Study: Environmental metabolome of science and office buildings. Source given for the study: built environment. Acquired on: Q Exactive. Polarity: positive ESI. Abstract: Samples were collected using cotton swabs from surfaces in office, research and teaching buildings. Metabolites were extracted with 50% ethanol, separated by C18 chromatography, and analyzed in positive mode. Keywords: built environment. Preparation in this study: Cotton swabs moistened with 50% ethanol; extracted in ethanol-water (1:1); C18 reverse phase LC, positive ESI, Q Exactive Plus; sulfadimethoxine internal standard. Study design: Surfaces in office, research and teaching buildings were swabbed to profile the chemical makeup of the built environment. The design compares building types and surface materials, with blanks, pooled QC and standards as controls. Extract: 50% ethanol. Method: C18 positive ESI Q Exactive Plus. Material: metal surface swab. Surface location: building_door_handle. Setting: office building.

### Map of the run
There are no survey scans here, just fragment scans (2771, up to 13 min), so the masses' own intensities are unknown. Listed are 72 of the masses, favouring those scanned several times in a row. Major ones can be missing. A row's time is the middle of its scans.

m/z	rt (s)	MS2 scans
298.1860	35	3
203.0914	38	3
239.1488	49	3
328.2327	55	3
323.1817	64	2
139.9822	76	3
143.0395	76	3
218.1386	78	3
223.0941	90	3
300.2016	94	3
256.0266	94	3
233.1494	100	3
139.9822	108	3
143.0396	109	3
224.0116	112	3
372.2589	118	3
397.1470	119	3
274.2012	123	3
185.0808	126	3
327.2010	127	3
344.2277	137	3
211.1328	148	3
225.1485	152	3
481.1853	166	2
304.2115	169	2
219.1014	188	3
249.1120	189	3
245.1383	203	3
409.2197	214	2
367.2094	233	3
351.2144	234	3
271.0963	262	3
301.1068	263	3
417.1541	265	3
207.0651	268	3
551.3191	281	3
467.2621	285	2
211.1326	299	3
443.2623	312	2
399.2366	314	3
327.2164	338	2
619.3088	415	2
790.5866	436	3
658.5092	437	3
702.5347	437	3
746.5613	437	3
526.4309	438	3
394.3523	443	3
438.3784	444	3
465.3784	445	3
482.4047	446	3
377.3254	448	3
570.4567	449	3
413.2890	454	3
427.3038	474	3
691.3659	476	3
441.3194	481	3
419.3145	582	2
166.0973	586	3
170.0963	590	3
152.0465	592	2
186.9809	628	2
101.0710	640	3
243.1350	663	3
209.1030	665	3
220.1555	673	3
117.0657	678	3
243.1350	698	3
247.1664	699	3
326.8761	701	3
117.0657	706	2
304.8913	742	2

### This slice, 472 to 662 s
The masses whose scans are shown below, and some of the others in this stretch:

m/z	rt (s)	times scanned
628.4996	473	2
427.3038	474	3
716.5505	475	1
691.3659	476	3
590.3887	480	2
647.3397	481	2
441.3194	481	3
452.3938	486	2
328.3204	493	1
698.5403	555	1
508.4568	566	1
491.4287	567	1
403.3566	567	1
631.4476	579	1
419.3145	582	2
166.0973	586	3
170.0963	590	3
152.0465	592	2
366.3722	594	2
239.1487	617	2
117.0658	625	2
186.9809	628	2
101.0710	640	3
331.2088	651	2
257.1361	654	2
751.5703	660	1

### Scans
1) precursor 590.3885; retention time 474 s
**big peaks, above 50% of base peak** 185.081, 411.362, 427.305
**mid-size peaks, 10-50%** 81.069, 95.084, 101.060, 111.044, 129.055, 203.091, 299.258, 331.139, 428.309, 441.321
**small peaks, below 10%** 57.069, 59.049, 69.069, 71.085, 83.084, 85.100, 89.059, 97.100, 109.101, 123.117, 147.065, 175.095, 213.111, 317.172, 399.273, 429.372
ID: Best ion formula, uncertain: C30H56NO10+.
Peak assignments:
441.321 C25H45O6+ (C5H11NO4 lost)
429.372 C29H49O2+
427.305 C24H43O6+ (C6H13NO4 lost)
411.362 C29H47O+
399.273 C22H39O6+ (C8H17NO4 lost)
331.139 C15H23O8+
299.258 C18H35O3+
213.111 C11H17O4+
203.091 C9H15O5+
185.081 C9H13O4+
147.065 C6H11O4+
129.055 C6H9O3+
123.117 C9H15+
111.044 C6H7O2+
109.101 C8H13+
101.060 C5H9O2+
85.100 C6H13+
83.084 C6H11+
81.069 C6H9+
71.085 C5H11+
69.069 C5H9+
59.049 C3H7O+
57.069 C4H9+

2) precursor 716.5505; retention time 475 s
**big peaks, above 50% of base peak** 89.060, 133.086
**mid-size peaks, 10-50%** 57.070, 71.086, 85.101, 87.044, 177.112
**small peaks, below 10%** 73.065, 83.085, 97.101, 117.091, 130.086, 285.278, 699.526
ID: Tentatively CCCCCCCCCCCCCCOCCOCCOCCOCCOCCOCCOCCOCCOCCOCCOCCO or a related isomer (C36H74O12, [M+NH4]+). Likely class: Organooxygen compounds.
Peak assignments:
699.526 C36H75O12+ (NH3 lost)
285.278 C18H37O2+
177.112 C8H17O4+
133.086 C6H13O3+
117.091 C6H13O2+
97.101 C7H13+
89.060 C4H9O2+
87.044 C4H7O2+
85.101 C6H13+
83.085 C6H11+
73.065 C4H9O+
71.086 C5H11+
57.070 C4H9+

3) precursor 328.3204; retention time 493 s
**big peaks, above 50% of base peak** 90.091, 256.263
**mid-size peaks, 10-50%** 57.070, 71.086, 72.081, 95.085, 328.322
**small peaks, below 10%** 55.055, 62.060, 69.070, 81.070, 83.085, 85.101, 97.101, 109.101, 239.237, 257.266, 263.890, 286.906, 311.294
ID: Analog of Palmitoylethanolamide (CCCCCCCCCCCCCCCC(=O)NCCO); mass difference +28.0313, +C2H4. That gives C20H41NO2 ([M+H]+). The scaffold is a hypothesis.
Peak assignments:
328.322 C20H42NO2+ (precursor)
311.294 C20H39O2+ (NH3 lost)
239.237 C16H31O+ (C4H11NO lost)
109.101 C8H13+
97.101 C7H13+
95.085 C7H11+
90.091 C4H12NO+
85.101 C6H13+
83.085 C6H11+
81.070 C6H9+
72.081 C4H10N+
71.086 C5H11+
69.070 C5H9+
62.060 C2H8NO+
57.070 C4H9+
55.055 C4H7+

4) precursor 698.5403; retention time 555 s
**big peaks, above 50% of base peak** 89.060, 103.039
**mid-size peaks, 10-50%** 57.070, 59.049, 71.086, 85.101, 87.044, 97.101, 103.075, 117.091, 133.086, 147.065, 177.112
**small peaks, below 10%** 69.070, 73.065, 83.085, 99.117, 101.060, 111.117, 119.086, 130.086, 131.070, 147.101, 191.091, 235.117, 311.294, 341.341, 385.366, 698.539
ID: Likely formula C36H72O11 ([M+NH4]+, ion C36H76NO11+). Likely class: Carboxylic acids and derivatives.
Peak assignments:
698.539 C36H76NO11+ (precursor)
385.366 C24H49O3+
341.341 C22H45O2+
311.294 C20H39O2+
235.117 C10H19O6+
191.091 C8H15O5+
177.112 C8H17O4+
147.101 C7H15O3+
147.065 C6H11O4+
133.086 C6H13O3+
131.070 C6H11O3+
119.086 C9H11+
117.091 C6H13O2+
111.117 C8H15+
103.075 C5H11O2+
103.039 C4H7O3+
101.060 C5H9O2+
99.117 C7H15+
97.101 C7H13+
89.060 C4H9O2+
87.044 C4H7O2+
85.101 C6H13+
83.085 C6H11+
73.065 C4H9O+
71.086 C5H11+
69.070 C5H9+
59.049 C3H7O+
57.070 C4H9+
Structure candidates for C36H72O11 [M+NH4]+, most likely first:
CCCCCCCCCCCCCCCCCCOCCOCCOCCOCCOCCOCCOCCOCCOCC(=O)O, p=0.49
not listed, p=0.51

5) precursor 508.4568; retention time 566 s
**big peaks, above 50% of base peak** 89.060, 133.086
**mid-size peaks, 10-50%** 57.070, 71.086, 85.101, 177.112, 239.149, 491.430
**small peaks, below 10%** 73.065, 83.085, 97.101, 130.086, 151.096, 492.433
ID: Tentatively 2-[2-[2-[2-(2-octadecoxyethoxy)ethoxy]ethoxy]ethoxy]ethanol, CCCCCCCCCCCCCCCCCCOCCOCCOCCOCCOCCO or a related isomer (C28H58O6, [M+NH4]+). Likely class: Organooxygen compounds.
Peak assignments:
491.430 C28H59O6+ (NH3 lost)
239.149 C10H23O6+
151.096 C6H15O4+
97.101 C7H13+
85.101 C6H13+
83.085 C6H11+
73.065 C4H9O+
71.086 C5H11+
57.070 C4H9+

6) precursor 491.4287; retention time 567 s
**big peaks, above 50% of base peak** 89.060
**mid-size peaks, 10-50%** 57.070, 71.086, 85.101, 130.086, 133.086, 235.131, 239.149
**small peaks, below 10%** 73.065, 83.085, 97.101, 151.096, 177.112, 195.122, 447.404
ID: Appears at about the same time as scan 5, and the two masses fit one molecule, C28H58O6, as [M+NH4]+ there and [M+H]+ here. That would make the ion C28H59O6+.
Peak assignments:
447.404 C26H55O5+ (C2H4O lost)
239.149 C10H23O6+
195.122 C8H19O5+
151.096 C6H15O4+
97.101 C7H13+
85.101 C6H13+
83.085 C6H11+
73.065 C4H9O+
71.086 C5H11+
57.070 C4H9+

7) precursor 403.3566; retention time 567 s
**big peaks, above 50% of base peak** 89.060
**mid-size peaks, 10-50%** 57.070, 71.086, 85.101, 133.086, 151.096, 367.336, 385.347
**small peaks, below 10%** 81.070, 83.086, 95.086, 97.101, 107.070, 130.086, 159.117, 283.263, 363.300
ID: Likely formula C27H46O2 ([M+H]+, ion C27H47O2+). Likely class: Steroids and steroid derivatives.
Peak assignments:
385.347 C27H45O+ (H2O lost)
367.336 C27H43+ (2 H2O lost)
283.263 C18H35O2+ (C9H12 lost)
159.117 C12H15+
97.101 C7H13+
95.086 C7H11+
85.101 C6H13+
83.086 C6H11+
81.070 C6H9+
71.086 C5H11+
57.070 C4H9+
Structure candidates for C27H46O2 [M+H]+, most likely first:
4beta-hydroxy-cholesterol (LMST01010014), CC(C)CCCC(C)C1CCC2C3CC=C4C(O)C(O)CCC4(C)C3CCC12C, p=0.09
7alpha-Hydroxycholesterol, CC(C)CCCC(C)C1CCC2C3C(O)C=C4CC(O)CCC4(C)C3CCC12C, p=0.05
CC(C)CCCC(C)C1CCC2C3CC4OC45CC(O)CCC5(C)C3CCC12C, p=0.04
not listed, p=0.82

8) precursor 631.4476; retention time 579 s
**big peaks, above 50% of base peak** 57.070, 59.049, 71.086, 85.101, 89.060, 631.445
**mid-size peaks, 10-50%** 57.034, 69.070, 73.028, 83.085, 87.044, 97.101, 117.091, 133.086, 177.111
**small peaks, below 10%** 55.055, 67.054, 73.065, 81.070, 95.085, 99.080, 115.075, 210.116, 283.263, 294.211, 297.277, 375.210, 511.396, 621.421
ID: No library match. No confident formula. By mass alone: 133.086 C6H13O3+, 117.091 C6H13O2+, 115.075 C6H11O2+, 97.101 C7H13+, 95.085 C7H11+, 89.060 C4H9O2+, 87.044 C4H7O2+, 85.101 C6H13+, 83.085 C6H11+, 73.065 C4H9O+, 73.028 C3H5O2+, 71.086 C5H11+, 69.070 C5H9+, 59.049 C3H7O+, 57.070 C4H9+, 57.034 C3H5O+, 55.055 C4H7+. Often a marker: 133.086 (polyethylene glycol unit), 89.060 (polyethylene glycol unit); isomers are possible.

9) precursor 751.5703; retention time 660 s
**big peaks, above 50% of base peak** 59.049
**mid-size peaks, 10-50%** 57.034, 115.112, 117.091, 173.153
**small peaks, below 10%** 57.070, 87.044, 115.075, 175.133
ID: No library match. Candidate ion formulas, none certain: C44H79O9+ 0.80. If right, neutral C44H78O9, [M+H]+. Assuming C44H79O9+: peaks explained: 175.133 C9H19O3+, 173.153 C10H21O2+, 117.091 C6H13O2+, 115.112 C7H15O+, 115.075 C6H11O2+, 87.044 C4H7O2+, 59.049 C3H7O+, 57.070 C4H9+, 57.034 C3H5O+.

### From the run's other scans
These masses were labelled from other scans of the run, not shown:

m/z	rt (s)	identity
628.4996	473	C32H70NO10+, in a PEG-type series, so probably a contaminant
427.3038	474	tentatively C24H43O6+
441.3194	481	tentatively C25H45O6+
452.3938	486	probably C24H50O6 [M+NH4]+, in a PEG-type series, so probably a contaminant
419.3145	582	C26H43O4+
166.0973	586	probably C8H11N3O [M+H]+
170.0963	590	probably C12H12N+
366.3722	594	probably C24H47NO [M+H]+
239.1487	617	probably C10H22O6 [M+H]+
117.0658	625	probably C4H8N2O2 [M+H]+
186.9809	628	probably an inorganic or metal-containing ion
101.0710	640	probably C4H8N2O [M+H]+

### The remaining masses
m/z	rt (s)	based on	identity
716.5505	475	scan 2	tentatively CCCCCCCCCCCCCCOCCOCCOCCOCCOCCOCCOCCOCCOCCOCCOCCO or an isomer, C36H74O12 [M+NH4]+, usually a lab contaminant
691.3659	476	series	probably a PEG-type polymer or detergent, one of a series 44.026 Da apart in neutral mass
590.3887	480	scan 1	tentatively C30H56NO10+
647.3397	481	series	probably a PEG-type polymer or detergent, one of a series 44.026 Da apart in neutral mass
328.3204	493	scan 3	probably C20H41NO2 [M+H]+
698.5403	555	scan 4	probably C36H72O11 [M+NH4]+
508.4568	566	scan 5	tentatively 2-[2-[2-[2-(2-octadecoxyethoxy)ethoxy]ethoxy]ethoxy]ethanol or an isomer, C28H58O6 [M+NH4]+, usually a lab contaminant
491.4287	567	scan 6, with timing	probably [M+H]+ of the molecule that gives 508.4568 (C28H58O6), usually a lab contaminant
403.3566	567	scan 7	probably C27H46O2 [M+H]+
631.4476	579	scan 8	unassigned
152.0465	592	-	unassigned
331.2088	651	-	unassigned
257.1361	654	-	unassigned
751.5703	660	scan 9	unassigned

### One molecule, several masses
- At 566 s, 2 masses probably come from one molecule, tentatively 2-[2-[2-[2-(2-octadecoxyethoxy)ethoxy]ethoxy]ethoxy]ethanol or an isomer (C28H58O6), usually a lab contaminant: 508.4568 [M+NH4]+ and 491.4287 [M+H]+.